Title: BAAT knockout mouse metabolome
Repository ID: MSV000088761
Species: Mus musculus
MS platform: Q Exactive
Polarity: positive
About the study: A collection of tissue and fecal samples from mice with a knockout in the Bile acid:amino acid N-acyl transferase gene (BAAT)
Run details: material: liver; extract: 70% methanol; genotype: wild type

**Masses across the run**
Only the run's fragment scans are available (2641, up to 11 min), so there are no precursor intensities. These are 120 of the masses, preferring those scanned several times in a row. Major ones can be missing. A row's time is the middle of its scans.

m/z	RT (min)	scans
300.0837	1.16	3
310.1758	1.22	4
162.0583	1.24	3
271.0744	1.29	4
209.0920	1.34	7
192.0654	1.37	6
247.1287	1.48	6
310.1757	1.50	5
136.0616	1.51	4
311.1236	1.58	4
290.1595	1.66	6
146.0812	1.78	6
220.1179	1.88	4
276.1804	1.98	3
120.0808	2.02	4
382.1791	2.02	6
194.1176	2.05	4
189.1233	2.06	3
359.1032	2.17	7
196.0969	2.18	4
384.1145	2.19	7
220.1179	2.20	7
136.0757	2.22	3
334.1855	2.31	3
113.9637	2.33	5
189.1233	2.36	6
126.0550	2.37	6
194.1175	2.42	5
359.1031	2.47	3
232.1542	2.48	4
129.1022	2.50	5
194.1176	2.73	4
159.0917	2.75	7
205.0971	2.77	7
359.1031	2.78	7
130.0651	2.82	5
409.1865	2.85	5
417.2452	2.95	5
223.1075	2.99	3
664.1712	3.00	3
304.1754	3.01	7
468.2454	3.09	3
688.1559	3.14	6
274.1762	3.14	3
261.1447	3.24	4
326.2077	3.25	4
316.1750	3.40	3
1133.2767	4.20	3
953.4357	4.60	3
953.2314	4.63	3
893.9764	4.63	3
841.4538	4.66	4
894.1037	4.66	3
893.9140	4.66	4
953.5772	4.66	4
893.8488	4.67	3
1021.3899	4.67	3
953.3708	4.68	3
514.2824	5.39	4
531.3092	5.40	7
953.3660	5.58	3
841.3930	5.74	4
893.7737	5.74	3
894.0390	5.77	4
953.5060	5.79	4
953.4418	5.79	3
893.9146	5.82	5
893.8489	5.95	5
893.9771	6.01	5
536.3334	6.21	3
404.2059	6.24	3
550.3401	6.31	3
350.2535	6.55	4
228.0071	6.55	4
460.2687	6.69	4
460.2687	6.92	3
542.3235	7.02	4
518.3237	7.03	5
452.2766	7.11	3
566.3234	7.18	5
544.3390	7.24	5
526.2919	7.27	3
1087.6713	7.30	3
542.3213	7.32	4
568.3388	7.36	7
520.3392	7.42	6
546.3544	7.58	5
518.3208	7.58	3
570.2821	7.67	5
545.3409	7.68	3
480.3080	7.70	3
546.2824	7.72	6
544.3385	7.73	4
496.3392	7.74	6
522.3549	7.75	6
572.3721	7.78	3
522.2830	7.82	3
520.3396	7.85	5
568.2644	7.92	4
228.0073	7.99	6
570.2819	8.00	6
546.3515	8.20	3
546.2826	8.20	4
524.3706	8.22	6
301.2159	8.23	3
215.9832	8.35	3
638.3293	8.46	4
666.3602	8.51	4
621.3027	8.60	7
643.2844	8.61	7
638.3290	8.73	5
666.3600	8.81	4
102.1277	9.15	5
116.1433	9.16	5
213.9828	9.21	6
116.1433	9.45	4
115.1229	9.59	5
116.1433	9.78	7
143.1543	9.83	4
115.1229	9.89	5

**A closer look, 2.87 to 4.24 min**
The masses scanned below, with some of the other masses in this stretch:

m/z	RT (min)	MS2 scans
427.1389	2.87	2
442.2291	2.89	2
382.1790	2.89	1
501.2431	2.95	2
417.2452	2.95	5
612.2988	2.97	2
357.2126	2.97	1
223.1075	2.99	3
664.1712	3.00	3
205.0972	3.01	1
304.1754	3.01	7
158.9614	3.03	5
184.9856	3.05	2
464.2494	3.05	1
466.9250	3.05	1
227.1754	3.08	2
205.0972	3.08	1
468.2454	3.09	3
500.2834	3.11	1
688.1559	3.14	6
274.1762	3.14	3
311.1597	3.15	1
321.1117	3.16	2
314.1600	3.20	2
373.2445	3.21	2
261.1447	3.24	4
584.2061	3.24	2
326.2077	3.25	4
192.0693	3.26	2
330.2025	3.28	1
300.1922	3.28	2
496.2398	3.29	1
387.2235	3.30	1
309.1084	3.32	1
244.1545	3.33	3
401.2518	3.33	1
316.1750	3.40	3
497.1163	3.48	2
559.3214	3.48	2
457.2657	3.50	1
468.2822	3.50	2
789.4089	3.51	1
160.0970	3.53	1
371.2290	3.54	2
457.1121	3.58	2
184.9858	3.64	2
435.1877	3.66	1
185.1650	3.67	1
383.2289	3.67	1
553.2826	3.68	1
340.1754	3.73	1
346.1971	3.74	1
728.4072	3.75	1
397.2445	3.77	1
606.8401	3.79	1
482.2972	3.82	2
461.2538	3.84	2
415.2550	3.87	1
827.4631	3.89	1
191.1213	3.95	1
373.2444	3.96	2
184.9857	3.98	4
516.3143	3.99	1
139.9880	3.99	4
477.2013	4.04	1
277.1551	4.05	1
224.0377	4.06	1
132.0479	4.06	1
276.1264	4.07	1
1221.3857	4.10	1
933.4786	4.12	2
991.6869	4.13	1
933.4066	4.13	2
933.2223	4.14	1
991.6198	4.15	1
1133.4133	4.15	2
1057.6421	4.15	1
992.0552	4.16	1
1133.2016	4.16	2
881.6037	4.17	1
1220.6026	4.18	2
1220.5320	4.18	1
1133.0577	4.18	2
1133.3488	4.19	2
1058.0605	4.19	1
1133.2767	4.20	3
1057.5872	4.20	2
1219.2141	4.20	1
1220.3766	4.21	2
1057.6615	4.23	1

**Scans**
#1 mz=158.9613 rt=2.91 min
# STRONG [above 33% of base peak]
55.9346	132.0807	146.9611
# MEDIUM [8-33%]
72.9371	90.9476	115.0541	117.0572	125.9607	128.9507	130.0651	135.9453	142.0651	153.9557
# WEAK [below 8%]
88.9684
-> Reads as salt cluster ion. Estimated probability 0.80.

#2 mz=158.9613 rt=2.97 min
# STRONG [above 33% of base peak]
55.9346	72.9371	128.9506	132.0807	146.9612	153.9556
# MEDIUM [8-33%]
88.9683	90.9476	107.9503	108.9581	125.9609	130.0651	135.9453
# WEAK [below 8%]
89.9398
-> Reads as salt cluster ion. Estimated probability 0.80.

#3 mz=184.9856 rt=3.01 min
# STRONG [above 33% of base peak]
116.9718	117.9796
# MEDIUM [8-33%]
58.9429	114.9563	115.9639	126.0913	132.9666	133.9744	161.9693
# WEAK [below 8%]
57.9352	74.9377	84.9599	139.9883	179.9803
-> Reads as inorganic or metal-containing ion. Estimated probability 0.80.

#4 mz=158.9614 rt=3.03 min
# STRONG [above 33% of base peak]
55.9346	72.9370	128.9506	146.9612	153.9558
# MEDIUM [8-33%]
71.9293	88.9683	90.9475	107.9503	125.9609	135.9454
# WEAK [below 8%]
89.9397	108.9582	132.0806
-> Reads as salt cluster ion. Estimated probability 0.80.

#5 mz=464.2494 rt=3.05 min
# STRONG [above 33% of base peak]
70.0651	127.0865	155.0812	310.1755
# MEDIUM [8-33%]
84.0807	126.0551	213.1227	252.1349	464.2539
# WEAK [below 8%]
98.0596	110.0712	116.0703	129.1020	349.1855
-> [M+H]+ of C22H33N5O6; probably NCC(=O)N1CCCC1C(=O)N1CCCC1C(=O)N1CCCC1C(=O)N1CCCC1C(=O)O or a near isomer. Estimated probability 0.74.
Annotated peaks:
464.2539 precursor
349.1855 C17H25N4O4+
310.1755 C15H24N3O4+
252.1349 C12H18N3O3+
213.1227 C10H17N2O3+
155.0812 C7H11N2O2+
129.1020 C6H13N2O+
127.0865 C6H11N2O+
126.0551 C6H8NO2+
116.0703 C5H10NO2+
110.0712 C5H8N3+
98.0596 C5H8NO+
84.0807 C5H10N+
70.0651 C4H8N+

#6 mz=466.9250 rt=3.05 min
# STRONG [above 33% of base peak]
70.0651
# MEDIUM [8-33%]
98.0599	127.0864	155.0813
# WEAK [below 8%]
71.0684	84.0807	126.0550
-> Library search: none. No confident formula. By mass alone: 155.0813 C7H11N2O2+, 127.0864 C6H11N2O+, 126.0550 C6H8NO2+, 98.0599 C5H8NO+, 70.0651 C4H8N+. Often a marker: 70.0651 (proline immonium); isomers are possible.

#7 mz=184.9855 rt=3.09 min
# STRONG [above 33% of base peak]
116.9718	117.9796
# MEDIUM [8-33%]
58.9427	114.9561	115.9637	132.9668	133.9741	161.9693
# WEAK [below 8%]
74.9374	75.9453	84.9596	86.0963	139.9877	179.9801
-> Reads as inorganic or metal-containing ion. Estimated probability 0.80.

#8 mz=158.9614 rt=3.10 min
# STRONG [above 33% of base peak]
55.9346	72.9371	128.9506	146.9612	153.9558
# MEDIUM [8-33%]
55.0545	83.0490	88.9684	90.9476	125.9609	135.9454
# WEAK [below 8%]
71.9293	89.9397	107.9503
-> Reads as salt cluster ion. Estimated probability 0.80.

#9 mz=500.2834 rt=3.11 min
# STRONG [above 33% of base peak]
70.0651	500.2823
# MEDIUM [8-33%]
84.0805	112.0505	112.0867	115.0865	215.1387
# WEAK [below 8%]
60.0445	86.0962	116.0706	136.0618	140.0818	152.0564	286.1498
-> Ion C21H38N7O7+, likely [M+H]+ of C21H37N7O7; structure open. A better scan would help confirm this. Estimated probability 0.83.
Annotated peaks:
500.2823 precursor
286.1498 C11H20N5O4+
215.1387 C10H19N2O3+
152.0564 C5H6N5O+
136.0618 C5H6N5+
116.0706 C5H10NO2+
115.0865 C5H11N2O+
112.0867 C5H10N3+
112.0505 C4H6N3O+
84.0805 C5H10N+
70.0651 C4H8N+
60.0445 C2H6NO+

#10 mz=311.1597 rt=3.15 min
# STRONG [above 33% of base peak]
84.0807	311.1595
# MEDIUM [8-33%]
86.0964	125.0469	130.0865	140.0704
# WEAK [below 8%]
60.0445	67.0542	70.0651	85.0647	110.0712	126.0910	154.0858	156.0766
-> Ion C15H23N2O5+, likely [M+H]+ of C15H22N2O5; structure open. Estimated probability 0.87. Class: Carboxylic acids and derivatives.
Annotated peaks:
311.1595 precursor
154.0858 C8H12NO2+
140.0704 C7H10NO2+
130.0865 C6H12NO2+
126.0910 C7H12NO+
125.0469 C6H7NO2+•
86.0964 C5H12N+
85.0647 C5H9O+
84.0807 C5H10N+
70.0651 C4H8N+
67.0542 C5H7+
60.0445 C2H6NO+

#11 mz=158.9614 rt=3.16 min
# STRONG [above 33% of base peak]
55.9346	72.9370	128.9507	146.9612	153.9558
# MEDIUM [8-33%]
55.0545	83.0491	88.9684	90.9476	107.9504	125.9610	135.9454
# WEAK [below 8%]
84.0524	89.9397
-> Reads as salt cluster ion. Estimated probability 0.80.

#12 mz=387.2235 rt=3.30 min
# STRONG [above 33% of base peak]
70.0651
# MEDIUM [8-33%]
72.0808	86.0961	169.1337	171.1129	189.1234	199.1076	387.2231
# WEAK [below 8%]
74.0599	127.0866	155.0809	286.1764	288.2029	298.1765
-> Ion C17H31N4O6+, likely [M+H]+ of C17H30N4O6; structure open. Estimated probability 0.98.
Annotated peaks:
387.2231 precursor
298.1765 C14H24N3O4+
286.1764 C13H24N3O4+
199.1076 C9H15N2O3+
189.1234 C8H17N2O3+
171.1129 C8H15N2O2+
169.1337 C9H17N2O+
155.0809 C7H11N2O2+
127.0866 C6H11N2O+
86.0961 C5H12N+
74.0599 C3H8NO+
72.0808 C4H10N+
70.0651 C4H8N+

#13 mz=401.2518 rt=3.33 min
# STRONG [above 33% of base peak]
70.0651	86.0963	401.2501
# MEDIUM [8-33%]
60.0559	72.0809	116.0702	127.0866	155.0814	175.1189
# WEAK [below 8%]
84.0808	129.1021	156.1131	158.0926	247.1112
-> Ion formula probably C17H33N6O5+. Estimated probability 0.57.
Annotated peaks:
401.2501 precursor
175.1189 C6H15N4O2+
158.0926 C6H12N3O2+
156.1131 C7H14N3O+
155.0814 C7H11N2O2+
129.1021 C6H13N2O+
127.0866 C6H11N2O+
116.0702 C5H10NO2+
86.0963 C5H12N+
84.0808 C5H10N+
72.0809 C4H10N+
70.0651 C4H8N+

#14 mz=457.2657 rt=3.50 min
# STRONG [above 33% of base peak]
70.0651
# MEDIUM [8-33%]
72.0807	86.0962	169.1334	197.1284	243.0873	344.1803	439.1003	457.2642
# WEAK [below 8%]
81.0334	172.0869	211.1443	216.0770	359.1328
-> Ion C21H37N4O7+, likely [M+H]+ of C21H36N4O7; structure open. Estimated probability 0.99.
Chance of each structure for C21H36N4O7 [M+H]+:
CCC(C)C(N)C(=O)N1CCCC1C(=O)NC(C(=O)NC(CCC(=O)O)C(=O)O)C(C)C (in silico): 0.13
CC(C)CC(N)C(=O)N1CCCC1C(=O)NC(C(=O)NC(CCC(=O)O)C(=O)O)C(C)C (in silico): 0.03
something else: 0.84
Annotated peaks:
457.2642 precursor
344.1803 C15H26N3O6+
243.0873 C12H11N4O2+
216.0770 C11H10N3O2+
211.1443 C11H19N2O2+
197.1284 C10H17N2O2+
172.0869 C10H10N3+
169.1334 C9H17N2O+
86.0962 C5H12N+
81.0334 C5H5O+
72.0807 C4H10N+
70.0651 C4H8N+

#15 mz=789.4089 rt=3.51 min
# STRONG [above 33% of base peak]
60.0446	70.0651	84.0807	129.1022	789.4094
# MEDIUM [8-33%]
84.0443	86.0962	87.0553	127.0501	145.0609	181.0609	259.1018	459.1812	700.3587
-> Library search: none. No confident formula. By mass alone: 145.0609 C5H9N2O3+, 129.1022 C6H13N2O+, 127.0501 C5H7N2O2+, 87.0553 C3H7N2O+, 86.0962 C5H12N+, 84.0807 C5H10N+, 84.0443 C4H6NO+, 70.0651 C4H8N+, 60.0446 C2H6NO+. Often a marker: 86.0962 (leucine or isoleucine immonium), 84.0807 (lysine or pipecolate immonium), 84.0443 (glutamate or glutamine fragment); isomers are possible.

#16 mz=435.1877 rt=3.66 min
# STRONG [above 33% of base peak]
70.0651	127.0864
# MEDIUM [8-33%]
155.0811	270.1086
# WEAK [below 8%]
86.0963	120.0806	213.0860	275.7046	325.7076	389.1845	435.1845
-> Ion C20H27N4O7+, likely [M+H]+ of C20H26N4O7; structure open. Estimated probability 0.96.
Chance of each structure for C20H26N4O7 [M+H]+:
NCC(=O)N1CCCC1C(=O)NC(CC(=O)O)C(=O)NC(Cc1ccccc1)C(=O)O (in silico): 0.23
something else: 0.77
Annotated peaks:
435.1845 precursor
270.1086 C11H16N3O5+
213.0860 C9H13N2O4+
155.0811 C7H11N2O2+
127.0864 C6H11N2O+
120.0806 C8H10N+
86.0963 C5H12N+
70.0651 C4H8N+

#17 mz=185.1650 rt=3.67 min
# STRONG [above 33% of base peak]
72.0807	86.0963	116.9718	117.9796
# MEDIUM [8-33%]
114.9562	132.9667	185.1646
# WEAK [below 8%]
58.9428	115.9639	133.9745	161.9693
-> The ion is C10H21N2O+. Estimated probability 0.92.
Annotated peaks:
185.1646 precursor
86.0963 C5H12N+
72.0807 C4H10N+

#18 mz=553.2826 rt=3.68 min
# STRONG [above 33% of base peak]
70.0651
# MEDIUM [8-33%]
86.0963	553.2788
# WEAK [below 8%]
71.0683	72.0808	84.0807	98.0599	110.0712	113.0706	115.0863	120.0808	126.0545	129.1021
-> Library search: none. No confident formula. By mass alone: 129.1021 C6H13N2O+, 120.0808 C8H10N+, 86.0963 C5H12N+, 84.0807 C5H10N+, 70.0651 C4H8N+. Often a marker: 70.0651 (proline immonium); isomers are possible.

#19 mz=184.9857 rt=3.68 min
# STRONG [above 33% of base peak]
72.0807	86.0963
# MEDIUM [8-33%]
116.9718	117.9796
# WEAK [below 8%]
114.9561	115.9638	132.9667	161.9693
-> Reads as inorganic or metal-containing ion. Estimated probability 0.80.

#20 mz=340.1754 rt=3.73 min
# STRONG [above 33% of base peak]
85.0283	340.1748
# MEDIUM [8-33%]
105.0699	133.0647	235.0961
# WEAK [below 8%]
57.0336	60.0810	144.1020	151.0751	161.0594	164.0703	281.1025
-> The ion is C17H26NO6+. Estimated probability 1.00.
Annotated peaks:
340.1748 precursor
281.1025 C14H17O6+
235.0961 C13H15O4+
164.0703 C9H10NO2+
151.0751 C9H11O2+
133.0647 C9H9O+
105.0699 C8H9+
85.0283 C4H5O2+
60.0810 C3H10N+

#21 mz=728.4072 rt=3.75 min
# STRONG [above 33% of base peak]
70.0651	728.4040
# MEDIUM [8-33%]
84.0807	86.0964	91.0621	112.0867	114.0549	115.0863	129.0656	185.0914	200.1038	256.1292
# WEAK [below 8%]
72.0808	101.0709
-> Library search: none. No confident formula. By mass alone: 129.0656 C5H9N2O2+, 115.0863 C5H11N2O+, 114.0549 C5H8NO2+, 112.0867 C5H10N3+, 101.0709 C4H9N2O+, 86.0964 C5H12N+, 84.0807 C5H10N+, 72.0808 C4H10N+, 70.0651 C4H8N+. Often a marker: 86.0964 (leucine or isoleucine immonium), 84.0807 (lysine or pipecolate immonium), 70.0651 (proline immonium); isomers are possible.

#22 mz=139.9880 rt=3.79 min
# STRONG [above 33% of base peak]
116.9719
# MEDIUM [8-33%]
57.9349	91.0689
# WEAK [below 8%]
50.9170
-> Reads as inorganic or metal-containing ion. Estimated probability 0.65.

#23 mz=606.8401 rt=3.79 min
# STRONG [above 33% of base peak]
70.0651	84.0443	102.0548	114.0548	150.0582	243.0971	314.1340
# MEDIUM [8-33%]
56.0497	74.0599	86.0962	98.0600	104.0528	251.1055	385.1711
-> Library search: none. No confident formula. By mass alone: 114.0548 C5H8NO2+, 102.0548 C4H8NO2+, 98.0600 C5H8NO+, 86.0962 C5H12N+, 84.0443 C4H6NO+, 74.0599 C3H8NO+, 70.0651 C4H8N+, 56.0497 C3H6N+. Often a marker: 86.0962 (leucine or isoleucine immonium), 84.0443 (glutamate or glutamine fragment), 70.0651 (proline immonium); isomers are possible.

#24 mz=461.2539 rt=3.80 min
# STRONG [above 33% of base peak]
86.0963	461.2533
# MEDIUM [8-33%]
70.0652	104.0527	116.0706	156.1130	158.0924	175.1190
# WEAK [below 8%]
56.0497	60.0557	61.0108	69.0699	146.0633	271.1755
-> Ion C19H37N6O5S+, likely [M+H]+ of C19H36N6O5S; structure open. Estimated probability 0.85.
Annotated peaks:
461.2533 precursor
271.1755 C12H23N4O3+
175.1190 C6H15N4O2+
158.0924 C6H12N3O2+
156.1130 C7H14N3O+
146.0633 C6H12NOS+
116.0706 C5H10NO2+
104.0527 C4H10NS+
86.0963 C5H12N+
70.0652 C4H8N+
69.0699 C5H9+
61.0108 C2H5S+
56.0497 C3H6N+

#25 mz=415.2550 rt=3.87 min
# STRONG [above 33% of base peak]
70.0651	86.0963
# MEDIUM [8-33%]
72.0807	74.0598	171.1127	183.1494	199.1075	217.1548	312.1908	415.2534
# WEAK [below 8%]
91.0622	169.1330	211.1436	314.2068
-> Ion C19H35N4O6+, likely [M+H]+ of C19H34N4O6; structure open. Estimated probability 0.96.
Annotated peaks:
415.2534 precursor
314.2068 C15H28N3O4+
312.1908 C15H26N3O4+
217.1548 C10H21N2O3+
211.1436 C11H19N2O2+
199.1075 C9H15N2O3+
183.1494 C10H19N2O+
171.1127 C8H15N2O2+
86.0963 C5H12N+
74.0598 C3H8NO+
72.0807 C4H10N+
70.0651 C4H8N+

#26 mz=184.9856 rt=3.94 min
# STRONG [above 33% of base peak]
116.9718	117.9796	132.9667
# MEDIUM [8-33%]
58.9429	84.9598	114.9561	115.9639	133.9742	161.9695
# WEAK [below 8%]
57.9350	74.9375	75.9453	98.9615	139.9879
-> Reads as inorganic or metal-containing ion. Estimated probability 0.80.

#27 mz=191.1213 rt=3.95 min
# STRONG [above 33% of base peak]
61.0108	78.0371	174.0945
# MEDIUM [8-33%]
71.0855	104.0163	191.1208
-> Ion C8H19N2OS+, likely [M+H]+ of C8H18N2OS; structure open. Estimated probability 0.79.
Annotated peaks:
191.1208 precursor
174.0945 C8H16NOS+
104.0163 C3H6NOS+
78.0371 C2H8NS+
71.0855 C5H11+
61.0108 C2H5S+

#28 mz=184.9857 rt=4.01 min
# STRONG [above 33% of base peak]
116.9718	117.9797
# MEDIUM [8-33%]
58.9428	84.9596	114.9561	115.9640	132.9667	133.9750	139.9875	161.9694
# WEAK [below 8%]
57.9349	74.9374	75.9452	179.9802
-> Reads as inorganic or metal-containing ion. Estimated probability 0.80.

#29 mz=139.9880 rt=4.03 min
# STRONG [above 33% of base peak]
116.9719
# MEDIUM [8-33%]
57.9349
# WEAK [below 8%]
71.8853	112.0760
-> Reads as inorganic or metal-containing ion. A better scan would help confirm this. Estimated probability 0.78.

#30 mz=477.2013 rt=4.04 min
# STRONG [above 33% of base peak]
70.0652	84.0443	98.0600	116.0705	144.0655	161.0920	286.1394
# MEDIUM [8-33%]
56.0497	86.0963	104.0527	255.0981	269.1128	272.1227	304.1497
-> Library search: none. Tentative formulas, best first: C19H33N4O8S+ 0.16. By mass alone: 161.0920 C6H13N2O3+, 144.0655 C6H10NO3+, 116.0705 C5H10NO2+, 98.0600 C5H8NO+, 86.0963 C5H12N+, 84.0443 C4H6NO+, 70.0652 C4H8N+, 56.0497 C3H6N+. Often a marker: 84.0443 (glutamate or glutamine fragment), 70.0652 (proline immonium); isomers are possible.

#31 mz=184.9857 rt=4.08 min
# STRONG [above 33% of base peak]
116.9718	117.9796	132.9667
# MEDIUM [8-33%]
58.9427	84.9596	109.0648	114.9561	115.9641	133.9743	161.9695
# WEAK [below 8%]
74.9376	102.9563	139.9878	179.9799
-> Reads as inorganic or metal-containing ion. Estimated probability 0.80.

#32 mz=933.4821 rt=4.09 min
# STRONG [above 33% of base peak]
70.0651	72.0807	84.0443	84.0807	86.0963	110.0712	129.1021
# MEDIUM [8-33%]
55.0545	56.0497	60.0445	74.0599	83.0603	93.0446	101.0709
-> Ion formula probably C46H65N10O11+. This ion alone may not settle the call. Estimated probability 0.53.
Annotated peaks:
129.1021 C6H13N2O+
110.0712 C5H8N3+
101.0709 C4H9N2O+
93.0446 C5H5N2+
86.0963 C5H12N+
84.0807 C5H10N+
84.0443 C4H6NO+
83.0603 C4H7N2+
74.0599 C3H8NO+
72.0807 C4H10N+
70.0651 C4H8N+
60.0445 C2H6NO+
56.0497 C3H6N+
55.0545 C4H7+

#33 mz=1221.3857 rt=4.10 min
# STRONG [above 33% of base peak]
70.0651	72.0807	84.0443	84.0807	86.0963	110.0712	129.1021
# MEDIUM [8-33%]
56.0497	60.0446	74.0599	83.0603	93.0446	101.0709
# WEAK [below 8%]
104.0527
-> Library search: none. No confident formula. By mass alone: 129.1021 C6H13N2O+, 110.0712 C5H8N3+, 101.0709 C4H9N2O+, 93.0446 C5H5N2+, 86.0963 C5H12N+, 84.0807 C5H10N+, 84.0443 C4H6NO+, 83.0603 C4H7N2+, 74.0599 C3H8NO+, 72.0807 C4H10N+, 70.0651 C4H8N+, 60.0446 C2H6NO+, 56.0497 C3H6N+. Often a marker: 110.0712 (histidine immonium), 86.0963 (leucine or isoleucine immonium), 84.0807 (lysine or pipecolate immonium); isomers are possible.

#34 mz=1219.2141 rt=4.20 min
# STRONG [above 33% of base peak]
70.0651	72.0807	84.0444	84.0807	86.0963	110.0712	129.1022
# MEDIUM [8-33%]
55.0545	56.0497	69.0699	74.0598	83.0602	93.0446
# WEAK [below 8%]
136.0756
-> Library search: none. No confident formula. By mass alone: 136.0756 C8H10NO+, 129.1022 C6H13N2O+, 110.0712 C5H8N3+, 93.0446 C5H5N2+, 86.0963 C5H12N+, 84.0807 C5H10N+, 84.0444 C4H6NO+, 83.0602 C4H7N2+, 74.0598 C3H8NO+, 72.0807 C4H10N+, 70.0651 C4H8N+, 69.0699 C5H9+, 56.0497 C3H6N+, 55.0545 C4H7+. Often a marker: 110.0712 (histidine immonium), 86.0963 (leucine or isoleucine immonium), 84.0807 (lysine or pipecolate immonium); isomers are possible.

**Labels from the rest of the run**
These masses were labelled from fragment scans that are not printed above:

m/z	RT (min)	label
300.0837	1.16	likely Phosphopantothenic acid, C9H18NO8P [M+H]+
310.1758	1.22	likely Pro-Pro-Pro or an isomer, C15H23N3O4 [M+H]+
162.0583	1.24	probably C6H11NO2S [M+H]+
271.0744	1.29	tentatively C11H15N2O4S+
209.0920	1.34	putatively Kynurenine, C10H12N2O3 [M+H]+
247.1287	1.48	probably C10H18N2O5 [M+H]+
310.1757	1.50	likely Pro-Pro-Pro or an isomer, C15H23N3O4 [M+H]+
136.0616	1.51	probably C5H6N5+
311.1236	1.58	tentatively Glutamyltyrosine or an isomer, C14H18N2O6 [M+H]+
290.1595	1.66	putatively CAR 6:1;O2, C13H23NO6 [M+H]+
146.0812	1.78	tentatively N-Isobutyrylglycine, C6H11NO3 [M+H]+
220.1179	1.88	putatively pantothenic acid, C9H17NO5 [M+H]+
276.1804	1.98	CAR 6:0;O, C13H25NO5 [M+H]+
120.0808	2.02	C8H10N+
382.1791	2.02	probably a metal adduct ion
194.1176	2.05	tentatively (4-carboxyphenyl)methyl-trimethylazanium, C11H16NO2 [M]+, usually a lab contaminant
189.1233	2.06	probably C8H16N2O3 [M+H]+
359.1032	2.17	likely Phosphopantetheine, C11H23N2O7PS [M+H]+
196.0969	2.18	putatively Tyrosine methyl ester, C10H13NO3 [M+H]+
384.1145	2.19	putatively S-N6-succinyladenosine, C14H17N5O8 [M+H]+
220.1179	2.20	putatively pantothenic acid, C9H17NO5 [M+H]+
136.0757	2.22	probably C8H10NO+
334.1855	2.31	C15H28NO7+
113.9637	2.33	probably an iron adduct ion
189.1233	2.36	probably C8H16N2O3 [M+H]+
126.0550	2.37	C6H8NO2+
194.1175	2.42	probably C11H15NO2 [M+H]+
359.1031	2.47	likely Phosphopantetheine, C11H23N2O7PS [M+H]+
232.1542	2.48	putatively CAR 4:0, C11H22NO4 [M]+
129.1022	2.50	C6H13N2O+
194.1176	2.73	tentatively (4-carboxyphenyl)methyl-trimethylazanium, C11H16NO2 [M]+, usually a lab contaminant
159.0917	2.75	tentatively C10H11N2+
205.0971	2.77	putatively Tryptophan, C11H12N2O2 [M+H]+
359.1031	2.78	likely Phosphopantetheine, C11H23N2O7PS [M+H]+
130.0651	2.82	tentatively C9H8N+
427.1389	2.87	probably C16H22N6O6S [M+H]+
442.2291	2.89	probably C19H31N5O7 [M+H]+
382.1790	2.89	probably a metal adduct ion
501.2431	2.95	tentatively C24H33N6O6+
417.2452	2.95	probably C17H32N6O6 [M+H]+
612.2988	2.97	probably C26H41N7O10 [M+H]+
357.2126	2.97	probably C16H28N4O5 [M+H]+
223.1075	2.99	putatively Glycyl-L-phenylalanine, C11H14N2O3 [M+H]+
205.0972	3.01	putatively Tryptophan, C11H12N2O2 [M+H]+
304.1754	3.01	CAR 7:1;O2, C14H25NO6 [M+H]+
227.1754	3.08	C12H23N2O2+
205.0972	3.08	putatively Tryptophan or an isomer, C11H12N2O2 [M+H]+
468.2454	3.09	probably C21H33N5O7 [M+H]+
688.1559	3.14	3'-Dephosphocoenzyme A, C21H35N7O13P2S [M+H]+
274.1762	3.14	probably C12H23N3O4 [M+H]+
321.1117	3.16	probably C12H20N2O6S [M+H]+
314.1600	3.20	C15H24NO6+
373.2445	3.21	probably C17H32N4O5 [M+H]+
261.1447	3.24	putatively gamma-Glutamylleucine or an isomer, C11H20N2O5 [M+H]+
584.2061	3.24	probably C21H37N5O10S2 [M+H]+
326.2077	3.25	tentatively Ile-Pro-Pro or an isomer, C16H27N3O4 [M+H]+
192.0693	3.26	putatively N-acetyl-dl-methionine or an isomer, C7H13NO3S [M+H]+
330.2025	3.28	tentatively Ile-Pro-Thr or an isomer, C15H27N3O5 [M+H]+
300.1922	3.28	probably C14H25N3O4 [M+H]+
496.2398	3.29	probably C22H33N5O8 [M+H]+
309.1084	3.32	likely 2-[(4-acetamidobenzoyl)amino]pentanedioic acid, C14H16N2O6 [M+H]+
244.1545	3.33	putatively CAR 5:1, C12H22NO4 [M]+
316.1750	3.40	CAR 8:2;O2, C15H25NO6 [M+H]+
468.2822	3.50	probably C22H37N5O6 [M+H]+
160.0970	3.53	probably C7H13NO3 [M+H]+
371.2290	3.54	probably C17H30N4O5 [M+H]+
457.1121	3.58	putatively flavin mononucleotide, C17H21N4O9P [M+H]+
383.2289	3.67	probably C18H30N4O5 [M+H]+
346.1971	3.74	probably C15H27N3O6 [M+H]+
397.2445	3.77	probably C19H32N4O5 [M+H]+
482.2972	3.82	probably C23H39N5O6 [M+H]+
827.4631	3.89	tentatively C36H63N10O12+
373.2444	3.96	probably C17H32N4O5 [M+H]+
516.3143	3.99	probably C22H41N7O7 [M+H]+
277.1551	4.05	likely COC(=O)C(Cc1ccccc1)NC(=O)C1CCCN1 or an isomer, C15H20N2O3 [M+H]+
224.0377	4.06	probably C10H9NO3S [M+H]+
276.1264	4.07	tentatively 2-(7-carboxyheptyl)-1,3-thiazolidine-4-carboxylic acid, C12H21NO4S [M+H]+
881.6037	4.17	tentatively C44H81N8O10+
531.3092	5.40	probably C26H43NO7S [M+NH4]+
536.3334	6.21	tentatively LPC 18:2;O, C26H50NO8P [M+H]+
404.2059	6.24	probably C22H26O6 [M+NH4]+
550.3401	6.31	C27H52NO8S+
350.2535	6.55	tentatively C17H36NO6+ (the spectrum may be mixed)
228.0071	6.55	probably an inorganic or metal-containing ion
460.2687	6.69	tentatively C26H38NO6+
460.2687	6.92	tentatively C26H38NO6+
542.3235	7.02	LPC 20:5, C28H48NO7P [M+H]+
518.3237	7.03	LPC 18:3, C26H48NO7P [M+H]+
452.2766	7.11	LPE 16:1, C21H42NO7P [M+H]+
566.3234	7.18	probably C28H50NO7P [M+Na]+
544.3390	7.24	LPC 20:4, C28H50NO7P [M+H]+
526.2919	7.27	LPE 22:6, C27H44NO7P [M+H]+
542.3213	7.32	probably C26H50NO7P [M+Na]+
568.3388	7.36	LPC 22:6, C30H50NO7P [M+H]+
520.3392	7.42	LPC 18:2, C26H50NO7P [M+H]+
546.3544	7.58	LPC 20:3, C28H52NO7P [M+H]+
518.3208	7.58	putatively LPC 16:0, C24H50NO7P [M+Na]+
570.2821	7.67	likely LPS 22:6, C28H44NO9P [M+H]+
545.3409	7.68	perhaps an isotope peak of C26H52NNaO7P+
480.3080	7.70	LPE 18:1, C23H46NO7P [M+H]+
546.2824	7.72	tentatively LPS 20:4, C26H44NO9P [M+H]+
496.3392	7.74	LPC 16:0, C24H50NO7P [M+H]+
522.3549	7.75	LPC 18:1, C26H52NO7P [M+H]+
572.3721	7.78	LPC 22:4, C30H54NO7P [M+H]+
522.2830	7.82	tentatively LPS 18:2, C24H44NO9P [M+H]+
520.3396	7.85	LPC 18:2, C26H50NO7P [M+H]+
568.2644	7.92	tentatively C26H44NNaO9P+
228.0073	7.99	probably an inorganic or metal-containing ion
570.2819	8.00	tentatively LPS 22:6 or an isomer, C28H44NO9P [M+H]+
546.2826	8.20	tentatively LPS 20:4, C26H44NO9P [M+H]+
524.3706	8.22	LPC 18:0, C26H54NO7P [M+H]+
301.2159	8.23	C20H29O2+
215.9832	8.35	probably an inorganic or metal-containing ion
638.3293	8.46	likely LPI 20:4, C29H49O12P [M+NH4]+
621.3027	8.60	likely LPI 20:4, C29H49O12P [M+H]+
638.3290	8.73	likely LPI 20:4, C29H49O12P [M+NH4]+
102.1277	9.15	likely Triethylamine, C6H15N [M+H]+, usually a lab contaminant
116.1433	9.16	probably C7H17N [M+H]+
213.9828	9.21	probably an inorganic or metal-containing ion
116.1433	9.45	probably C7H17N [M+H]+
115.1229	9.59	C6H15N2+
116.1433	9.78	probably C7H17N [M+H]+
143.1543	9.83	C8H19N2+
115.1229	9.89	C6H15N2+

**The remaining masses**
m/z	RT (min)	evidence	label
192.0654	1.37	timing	probably [M+H-NH3]+ of the molecule that gives 209.0920 (putatively Kynurenine)
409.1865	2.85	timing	probably [2M+H]+ of the molecule that gives 205.0971 (putatively Tryptophan)
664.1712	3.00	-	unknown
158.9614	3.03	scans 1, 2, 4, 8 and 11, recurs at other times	probably a salt cluster ion (perhaps background, or a peak's tail)
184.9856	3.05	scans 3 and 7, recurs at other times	probably an inorganic or metal-containing ion (perhaps background, or a peak's tail)
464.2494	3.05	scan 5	likely NCC(=O)N1CCCC1C(=O)N1CCCC1C(=O)N1CCCC1C(=O)N1CCCC1C(=O)O or an isomer, C22H33N5O6 [M+H]+
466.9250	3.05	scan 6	unknown
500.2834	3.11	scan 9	probably C21H37N7O7 [M+H]+
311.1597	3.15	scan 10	probably C15H22N2O5 [M+H]+
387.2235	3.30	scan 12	probably C17H30N4O6 [M+H]+
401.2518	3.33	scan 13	tentatively C17H33N6O5+
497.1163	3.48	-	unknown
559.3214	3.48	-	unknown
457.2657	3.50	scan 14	probably C21H36N4O7 [M+H]+
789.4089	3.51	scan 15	unknown
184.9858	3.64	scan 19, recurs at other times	probably an inorganic or metal-containing ion (perhaps background, or a peak's tail)
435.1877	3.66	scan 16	probably C20H26N4O7 [M+H]+
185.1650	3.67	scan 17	C10H21N2O+
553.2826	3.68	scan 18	unknown
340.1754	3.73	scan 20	C17H26NO6+
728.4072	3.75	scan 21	unknown
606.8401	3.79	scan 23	unknown
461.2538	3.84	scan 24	probably C19H36N6O5S [M+H]+
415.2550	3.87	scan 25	probably C19H34N4O6 [M+H]+
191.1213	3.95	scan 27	probably C8H18N2OS [M+H]+
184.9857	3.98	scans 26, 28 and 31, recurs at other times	probably an inorganic or metal-containing ion (perhaps background, or a peak's tail)
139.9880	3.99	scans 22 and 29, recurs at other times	probably an inorganic or metal-containing ion (perhaps background, or a peak's tail)
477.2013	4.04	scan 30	unknown
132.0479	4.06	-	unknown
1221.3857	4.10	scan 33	unknown
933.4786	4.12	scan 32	tentatively C46H65N10O11+
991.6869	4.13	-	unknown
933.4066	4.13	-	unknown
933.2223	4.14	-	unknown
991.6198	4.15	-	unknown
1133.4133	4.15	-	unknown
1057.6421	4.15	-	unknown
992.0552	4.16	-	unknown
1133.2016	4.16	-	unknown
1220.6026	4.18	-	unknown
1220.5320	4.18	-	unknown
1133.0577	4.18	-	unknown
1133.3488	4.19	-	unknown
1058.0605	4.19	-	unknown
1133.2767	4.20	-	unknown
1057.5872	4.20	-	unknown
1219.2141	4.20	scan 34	unknown
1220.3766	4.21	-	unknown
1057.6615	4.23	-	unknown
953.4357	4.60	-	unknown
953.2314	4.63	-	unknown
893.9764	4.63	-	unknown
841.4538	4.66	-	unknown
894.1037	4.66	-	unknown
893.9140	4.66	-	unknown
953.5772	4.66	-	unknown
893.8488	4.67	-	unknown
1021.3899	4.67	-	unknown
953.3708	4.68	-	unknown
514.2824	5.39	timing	probably [M+H]+ of the molecule that gives 531.3092 (C26H43NO7S)
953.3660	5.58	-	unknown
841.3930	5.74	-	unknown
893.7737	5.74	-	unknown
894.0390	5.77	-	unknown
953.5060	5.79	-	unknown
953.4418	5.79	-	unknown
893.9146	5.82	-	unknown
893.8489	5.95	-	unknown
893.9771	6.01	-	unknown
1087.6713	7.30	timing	probably [2M+H]+ of the molecule that gives 544.3390 (LPC 20:4)
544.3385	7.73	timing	probably [M+Na]+ of the molecule that gives 522.3549 (LPC 18:1)
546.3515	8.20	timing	probably [M+Na]+ of the molecule that gives 524.3706 (LPC 18:0)
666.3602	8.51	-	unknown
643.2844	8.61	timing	probably [M+Na]+ of the molecule that gives 621.3027 (likely LPI 20:4)
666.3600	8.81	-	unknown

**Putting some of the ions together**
- At 1.34 min, 2 masses probably come from one molecule, putatively Kynurenine (C10H12N2O3): 209.0920 [M+H]+ and 192.0654 [M+H-NH3]+.
- At 2.77 min, 2 masses probably come from one molecule, putatively Tryptophan (C11H12N2O2): 205.0971 [M+H]+ and 409.1865 [2M+H]+.
- At 5.40 min, 2 masses probably come from one molecule, C26H43NO7S: 531.3092 [M+NH4]+ and 514.2824 [M+H]+.
- At 7.24 min, 2 masses probably come from one molecule, LPC 20:4 (C28H50NO7P): 544.3390 [M+H]+ and 1087.6713 [2M+H]+.
- At 7.75 min, 2 masses probably come from one molecule, LPC 18:1 (C26H52NO7P): 522.3549 [M+H]+ and 544.3385 [M+Na]+.
- At 8.22 min, 2 masses probably come from one molecule, LPC 18:0 (C26H54NO7P): 524.3706 [M+H]+ and 546.3515 [M+Na]+.
- At 8.60 min, 2 masses probably come from one molecule, likely LPI 20:4 (C29H49O12P): 621.3027 [M+H]+ and 643.2844 [M+Na]+.